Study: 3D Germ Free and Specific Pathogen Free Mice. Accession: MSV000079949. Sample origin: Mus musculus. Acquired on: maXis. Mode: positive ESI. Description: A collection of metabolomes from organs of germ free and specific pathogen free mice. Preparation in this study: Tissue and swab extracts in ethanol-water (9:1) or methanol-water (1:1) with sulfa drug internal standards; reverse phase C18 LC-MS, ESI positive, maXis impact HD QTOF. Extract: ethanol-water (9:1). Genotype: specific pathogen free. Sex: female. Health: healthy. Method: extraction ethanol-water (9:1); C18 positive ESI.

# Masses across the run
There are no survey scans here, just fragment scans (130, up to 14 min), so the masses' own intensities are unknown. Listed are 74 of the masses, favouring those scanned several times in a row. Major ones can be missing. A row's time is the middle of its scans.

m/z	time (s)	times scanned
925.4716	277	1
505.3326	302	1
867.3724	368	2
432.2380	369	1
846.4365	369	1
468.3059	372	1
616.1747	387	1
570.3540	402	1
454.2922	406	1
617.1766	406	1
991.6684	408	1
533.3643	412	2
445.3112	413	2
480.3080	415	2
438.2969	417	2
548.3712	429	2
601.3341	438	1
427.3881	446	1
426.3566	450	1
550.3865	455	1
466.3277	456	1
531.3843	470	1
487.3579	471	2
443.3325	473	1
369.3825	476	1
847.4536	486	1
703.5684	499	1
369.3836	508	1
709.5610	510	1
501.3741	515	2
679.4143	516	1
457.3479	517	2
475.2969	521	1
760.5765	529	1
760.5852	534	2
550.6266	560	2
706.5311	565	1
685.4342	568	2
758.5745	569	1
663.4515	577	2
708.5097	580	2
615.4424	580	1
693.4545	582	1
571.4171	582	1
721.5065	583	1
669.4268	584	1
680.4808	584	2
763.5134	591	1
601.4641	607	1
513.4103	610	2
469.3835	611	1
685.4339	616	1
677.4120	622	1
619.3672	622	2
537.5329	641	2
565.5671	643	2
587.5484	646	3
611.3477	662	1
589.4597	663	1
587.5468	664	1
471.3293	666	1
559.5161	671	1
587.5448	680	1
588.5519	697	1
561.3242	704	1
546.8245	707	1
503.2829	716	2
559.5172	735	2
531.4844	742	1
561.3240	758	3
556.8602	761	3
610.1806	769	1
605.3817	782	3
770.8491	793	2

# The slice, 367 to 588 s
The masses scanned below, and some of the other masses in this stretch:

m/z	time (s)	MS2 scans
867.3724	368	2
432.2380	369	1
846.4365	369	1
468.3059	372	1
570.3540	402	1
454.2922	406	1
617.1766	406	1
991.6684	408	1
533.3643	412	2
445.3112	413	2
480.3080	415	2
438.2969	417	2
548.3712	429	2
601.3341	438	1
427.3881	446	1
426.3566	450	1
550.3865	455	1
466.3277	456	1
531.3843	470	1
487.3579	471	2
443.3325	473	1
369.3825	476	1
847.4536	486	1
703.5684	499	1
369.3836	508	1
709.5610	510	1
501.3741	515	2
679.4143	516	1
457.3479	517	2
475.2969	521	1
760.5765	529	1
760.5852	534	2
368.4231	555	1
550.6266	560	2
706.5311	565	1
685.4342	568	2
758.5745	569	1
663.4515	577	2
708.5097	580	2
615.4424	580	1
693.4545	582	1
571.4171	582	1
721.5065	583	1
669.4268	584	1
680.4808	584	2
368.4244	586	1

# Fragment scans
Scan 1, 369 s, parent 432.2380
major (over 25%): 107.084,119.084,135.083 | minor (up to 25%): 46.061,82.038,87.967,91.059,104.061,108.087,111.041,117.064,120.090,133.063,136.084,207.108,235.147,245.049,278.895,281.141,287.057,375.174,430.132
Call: Best ion formula, uncertain: C24H34NO6+. This scan alone may not settle the call. Much of the strong signal is not assigned to this ion.

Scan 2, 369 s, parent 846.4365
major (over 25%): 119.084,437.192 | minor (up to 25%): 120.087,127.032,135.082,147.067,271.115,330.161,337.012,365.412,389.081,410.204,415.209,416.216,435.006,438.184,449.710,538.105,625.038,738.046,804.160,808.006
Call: Best ion formula, uncertain: C48H64NO12+. This ion alone may not settle the call.

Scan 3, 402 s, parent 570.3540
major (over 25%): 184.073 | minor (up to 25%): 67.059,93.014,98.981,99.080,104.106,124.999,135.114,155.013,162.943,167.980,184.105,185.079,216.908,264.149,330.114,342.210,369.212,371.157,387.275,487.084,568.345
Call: A weak lead: LPC 22:5, C30H52NO7P, [M+H]+.

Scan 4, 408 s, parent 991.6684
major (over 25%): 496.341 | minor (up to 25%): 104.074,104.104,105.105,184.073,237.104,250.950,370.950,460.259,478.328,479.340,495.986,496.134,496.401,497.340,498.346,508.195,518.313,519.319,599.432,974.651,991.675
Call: Composition C48H101N2O14P2+; not identified further. This scan alone may not settle the call. (p = 0.95).
Fragment ions:
- 991.675: C48H101N2O14P2+ (precursor)
- 974.651: C48H98NO14P2+ loss of NH3
- 599.432: C29H65N2O6P2+
- 496.401: C29H54NO5+
- 478.328: C24H49NO6P+
- 250.950: C6H5O7P2+
- 184.073: C5H15NO4P+

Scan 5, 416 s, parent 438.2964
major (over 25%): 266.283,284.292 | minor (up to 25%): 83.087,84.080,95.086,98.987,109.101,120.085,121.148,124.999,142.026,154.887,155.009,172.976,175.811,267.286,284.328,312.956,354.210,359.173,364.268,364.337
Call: Likely the lipid LPE O-16:1 (C21H44NO6P, [M+H]+). (p = 0.74).
Fragment ions:
- 266.283: C18H36N+
- 142.026: C2H9NO4P+
- 109.101: C8H13+
- 95.086: C7H11+
- 84.080: C5H10N+

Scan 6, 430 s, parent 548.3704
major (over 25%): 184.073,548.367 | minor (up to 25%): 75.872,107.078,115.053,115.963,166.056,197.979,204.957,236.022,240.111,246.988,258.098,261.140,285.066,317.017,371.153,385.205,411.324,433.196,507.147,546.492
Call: A weak lead: LPC 20:2 or its isomer PC O-20:2, C28H54NO7P, [M+H]+.

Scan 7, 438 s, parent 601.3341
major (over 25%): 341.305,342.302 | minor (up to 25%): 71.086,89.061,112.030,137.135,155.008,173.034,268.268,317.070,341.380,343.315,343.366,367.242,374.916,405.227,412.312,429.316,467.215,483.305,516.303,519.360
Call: A weak lead: LPI 18:0, C27H53O12P, [M+H]+. This scan alone may not settle the call. (p = 0.69).
Fragment ions:
- 483.305: C23H48O8P+
- 405.227: C16H38O9P+
- 341.380: C23H49O+
- 341.305: C21H41O3+
- 71.086: C5H11+

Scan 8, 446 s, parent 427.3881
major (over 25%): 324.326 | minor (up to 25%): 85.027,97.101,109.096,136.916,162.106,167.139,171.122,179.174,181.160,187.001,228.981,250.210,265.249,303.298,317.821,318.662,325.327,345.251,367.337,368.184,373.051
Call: Ion C25H51N2O3+, likely [M+H]+ of C25H50N2O3; structure open. (p = 0.77).
Candidates for C25H50N2O3 [M+H]+, with the chance of each:
- carboxymethyl-dimethyl-[3-(octadecanoylamino)propyl]azanium, CCCCCCCCCCCCCCCCCC(=O)NCCC[N+](C)(C)CC(=O)[O-]: 0.29
- CC(C)CCCCCCCCCCCCCCC(=O)NCCC[N+](C)(C)CC(=O)[O-]: 0.05
- something else: 0.66
Fragment ions:
- 324.326: C21H42NO+
- 181.160: C12H21O+
- 97.101: C7H13+

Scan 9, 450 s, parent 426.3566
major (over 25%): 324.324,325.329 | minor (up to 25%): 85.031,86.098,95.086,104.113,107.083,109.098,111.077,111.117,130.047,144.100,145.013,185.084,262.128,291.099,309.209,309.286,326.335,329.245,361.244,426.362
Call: Best ion formula, uncertain: C25H48NO4+. This scan alone may not settle the call. (p = 0.79).
Fragment ions:
- 426.362: C25H48NO4+ (precursor)
- 324.324: C21H42NO+
- 111.117: C8H15+
- 95.086: C7H11+

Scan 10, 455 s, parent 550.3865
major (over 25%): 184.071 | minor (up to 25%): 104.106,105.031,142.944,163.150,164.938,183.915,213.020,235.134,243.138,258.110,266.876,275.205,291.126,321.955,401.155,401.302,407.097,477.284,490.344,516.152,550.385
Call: Ion C28H57NO7P+, likely [M+H]+ of C28H56NO7P; structure open.

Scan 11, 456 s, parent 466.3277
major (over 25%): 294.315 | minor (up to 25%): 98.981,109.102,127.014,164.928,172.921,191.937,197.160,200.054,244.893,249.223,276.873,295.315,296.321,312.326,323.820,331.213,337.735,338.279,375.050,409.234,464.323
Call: Best ion formula, uncertain: C23H49NO6P+.

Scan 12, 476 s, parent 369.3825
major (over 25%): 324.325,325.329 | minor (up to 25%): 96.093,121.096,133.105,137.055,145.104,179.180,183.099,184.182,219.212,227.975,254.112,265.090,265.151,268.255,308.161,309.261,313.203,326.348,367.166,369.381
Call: Ion C23H49N2O+, likely [M+H]+ of C23H48N2O; structure open. (p = 0.71).
Candidates for C23H48N2O [M+H]+, with the chance of each:
- Stearamidopropyl dimethylamine, CCCCCCCCCCCCCCCCCC(=O)NCCCN(C)C: 0.39
- N-[3-(dimethylamino)propyl]-16-methylheptadecanamide, CC(C)CCCCCCCCCCCCCCC(=O)NCCCN(C)C: 0.07
- something else: 0.54
Fragment ions:
- 369.381: C23H49N2O+ (precursor)
- 324.325: C21H42NO+ loss of C2H7N
- 179.180: C13H23+

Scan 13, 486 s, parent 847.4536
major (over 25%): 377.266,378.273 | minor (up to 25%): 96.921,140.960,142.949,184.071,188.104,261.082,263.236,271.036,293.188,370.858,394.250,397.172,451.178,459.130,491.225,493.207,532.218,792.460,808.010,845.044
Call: Best ion formula, uncertain: C44H73KO11P+. This ion alone may not settle the call.

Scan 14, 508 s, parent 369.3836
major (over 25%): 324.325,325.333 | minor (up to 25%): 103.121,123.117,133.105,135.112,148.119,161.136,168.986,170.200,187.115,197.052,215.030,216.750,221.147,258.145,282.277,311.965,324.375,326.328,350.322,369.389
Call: Ion C23H49N2O+, likely [M+H]+ of C23H48N2O; structure open.

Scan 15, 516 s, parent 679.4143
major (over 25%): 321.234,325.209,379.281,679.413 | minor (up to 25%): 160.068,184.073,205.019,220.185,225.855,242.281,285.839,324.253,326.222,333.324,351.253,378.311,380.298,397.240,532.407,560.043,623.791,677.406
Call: Best ion formula, uncertain: C39H60NaO8+. This ion alone may not settle the call.

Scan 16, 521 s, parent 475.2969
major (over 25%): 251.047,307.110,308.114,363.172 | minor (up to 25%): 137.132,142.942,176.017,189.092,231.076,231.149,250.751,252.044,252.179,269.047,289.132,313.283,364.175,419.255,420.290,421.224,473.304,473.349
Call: Best ion formula, uncertain: C28H44O4P+. (p = 0.85). Likely class: Organic phosphoric acids and derivatives.
Candidates for C28H43O4P [M+H]+, with the chance of each:
- CC(C)(C)CC(C)(C)c1ccc(OP(=O)(O)Oc2ccc(C(C)(C)CC(C)(C)C)cc2)cc1: 0.20
- bis(4-tert-butylphenyl) 2-ethylhexyl phosphate, CCCCC(CC)COP(=O)(Oc1ccc(C(C)(C)C)cc1)Oc1ccc(C(C)(C)C)cc1: 0.20
- bis(4-octylphenyl) hydrogen phosphate, CCCCCCCCc1ccc(OP(=O)(O)Oc2ccc(CCCCCCCC)cc2)cc1: 0.04
- bis(2,4-ditert-butylphenyl) hydrogen phosphate, CC(C)(C)c1ccc(OP(=O)(O)Oc2ccc(C(C)(C)C)cc2C(C)(C)C)c(C(C)(C)C)c1: 0.04
- something else: 0.52
Fragment ions:
- 363.172: C20H28O4P+
- 307.110: C16H20O4P+
- 251.047: C12H12O4P+
- 137.132: C10H17+

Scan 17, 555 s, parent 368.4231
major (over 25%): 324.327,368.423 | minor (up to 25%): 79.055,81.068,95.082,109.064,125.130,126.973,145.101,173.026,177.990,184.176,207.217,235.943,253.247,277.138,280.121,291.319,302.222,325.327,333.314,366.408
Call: Best ion formula, uncertain: C25H54N+. This scan alone may not settle the call.

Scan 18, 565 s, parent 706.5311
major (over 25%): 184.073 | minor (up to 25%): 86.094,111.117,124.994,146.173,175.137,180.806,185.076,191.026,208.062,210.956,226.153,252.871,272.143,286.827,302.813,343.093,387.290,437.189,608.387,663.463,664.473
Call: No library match. Formula: undetermined. By mass alone: 111.117 C8H15+.

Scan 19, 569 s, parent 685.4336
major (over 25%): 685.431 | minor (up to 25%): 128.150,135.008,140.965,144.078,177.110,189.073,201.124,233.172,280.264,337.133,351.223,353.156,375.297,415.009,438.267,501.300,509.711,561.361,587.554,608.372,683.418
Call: Composition C42H63NaO4P+; not identified further. This ion alone may not settle the call.

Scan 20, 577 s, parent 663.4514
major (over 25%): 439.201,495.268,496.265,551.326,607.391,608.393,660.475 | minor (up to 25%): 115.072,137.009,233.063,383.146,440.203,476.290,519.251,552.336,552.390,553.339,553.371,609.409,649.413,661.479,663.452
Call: Likely Tris(2,4-di-tert-butylphenyl)phosphate, CC(C)(C)c1ccc(OP(=O)(Oc2ccc(C(C)(C)C)cc2C(C)(C)C)Oc2ccc(C(C)(C)C)cc2C(C)(C)C)c(C(C)(C)C)c1 or a close isomer (C42H63O4P, [M+H]+). (p = 0.74).
Candidates for C42H63O4P [M+H]+, with the chance of each:
- Tris(2,4-di-tert-butylphenyl)phosphate, CC(C)(C)c1ccc(OP(=O)(Oc2ccc(C(C)(C)C)cc2C(C)(C)C)Oc2ccc(C(C)(C)C)cc2C(C)(C)C)c(C(C)(C)C)c1: 0.43
- tris(2,6-ditert-butylphenyl) phosphate, CC(C)(C)c1cccc(C(C)(C)C)c1OP(=O)(Oc1c(C(C)(C)C)cccc1C(C)(C)C)Oc1c(C(C)(C)C)cccc1C(C)(C)C: 0.03
- something else: 0.54
Fragment ions:
- 663.452: C42H64O4P+ (precursor)
- 609.409: C38H58O4P+ loss of C4H6
- 607.391: C38H56O4P+ loss of C4H8
- 552.336: C34H49O4P+•
- 551.326: C34H48O4P+
- 495.268: C30H40O4P+
- 439.201: C26H32O4P+

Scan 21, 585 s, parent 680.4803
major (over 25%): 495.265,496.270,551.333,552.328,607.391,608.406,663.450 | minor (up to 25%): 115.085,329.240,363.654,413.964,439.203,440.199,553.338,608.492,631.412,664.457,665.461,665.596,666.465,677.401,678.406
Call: Best ion formula, uncertain: C42H67NO4P+. This scan alone may not settle the call.

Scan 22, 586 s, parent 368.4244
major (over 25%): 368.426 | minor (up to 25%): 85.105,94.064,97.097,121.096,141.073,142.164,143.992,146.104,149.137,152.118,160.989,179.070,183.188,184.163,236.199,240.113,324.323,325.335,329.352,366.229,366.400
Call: Best ion formula, uncertain: C25H54N+. This scan alone may not settle the call.

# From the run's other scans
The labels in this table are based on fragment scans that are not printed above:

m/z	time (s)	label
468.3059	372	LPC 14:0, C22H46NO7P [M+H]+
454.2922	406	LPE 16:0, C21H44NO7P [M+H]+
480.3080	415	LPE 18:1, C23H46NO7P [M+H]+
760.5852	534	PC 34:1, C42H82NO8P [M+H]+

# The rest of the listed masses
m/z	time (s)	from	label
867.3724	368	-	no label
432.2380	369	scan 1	tentatively C24H34NO6+ (the spectrum may be mixed)
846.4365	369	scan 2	tentatively C48H64NO12+
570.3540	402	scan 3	tentatively LPC 22:5, C30H52NO7P [M+H]+
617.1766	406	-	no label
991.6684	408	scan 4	probably C48H101N2O14P2+
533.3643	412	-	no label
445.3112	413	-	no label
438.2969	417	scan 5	likely LPE O-16:1, C21H44NO6P [M+H]+
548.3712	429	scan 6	tentatively LPC 20:2 or its isomer PC O-20:2, C28H54NO7P [M+H]+
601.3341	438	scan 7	tentatively LPI 18:0, C27H53O12P [M+H]+
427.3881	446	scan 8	probably C25H50N2O3 [M+H]+
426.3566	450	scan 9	tentatively C25H48NO4+
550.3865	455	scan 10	probably C28H56NO7P [M+H]+
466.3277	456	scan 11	tentatively C23H49NO6P+
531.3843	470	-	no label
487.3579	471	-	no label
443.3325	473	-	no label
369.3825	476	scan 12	probably C23H48N2O [M+H]+
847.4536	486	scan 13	tentatively C44H73KO11P+
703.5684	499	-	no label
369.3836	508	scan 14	probably C23H48N2O [M+H]+
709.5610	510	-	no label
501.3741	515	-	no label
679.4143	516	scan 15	tentatively C39H60NaO8+
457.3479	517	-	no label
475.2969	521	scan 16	tentatively C28H44O4P+
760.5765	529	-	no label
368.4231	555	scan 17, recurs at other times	tentatively C25H54N+ (perhaps background, or a peak's tail)
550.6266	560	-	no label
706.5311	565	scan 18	no label
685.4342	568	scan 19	probably C42H63NaO4P+
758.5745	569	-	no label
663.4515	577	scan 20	likely Tris(2,4-di-tert-butylphenyl)phosphate or an isomer, C42H63O4P [M+H]+, usually a lab contaminant
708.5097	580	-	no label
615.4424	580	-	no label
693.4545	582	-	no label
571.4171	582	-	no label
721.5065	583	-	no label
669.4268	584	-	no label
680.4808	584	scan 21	tentatively C42H67NO4P+
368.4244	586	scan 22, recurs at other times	tentatively C25H54N+ (perhaps background, or a peak's tail)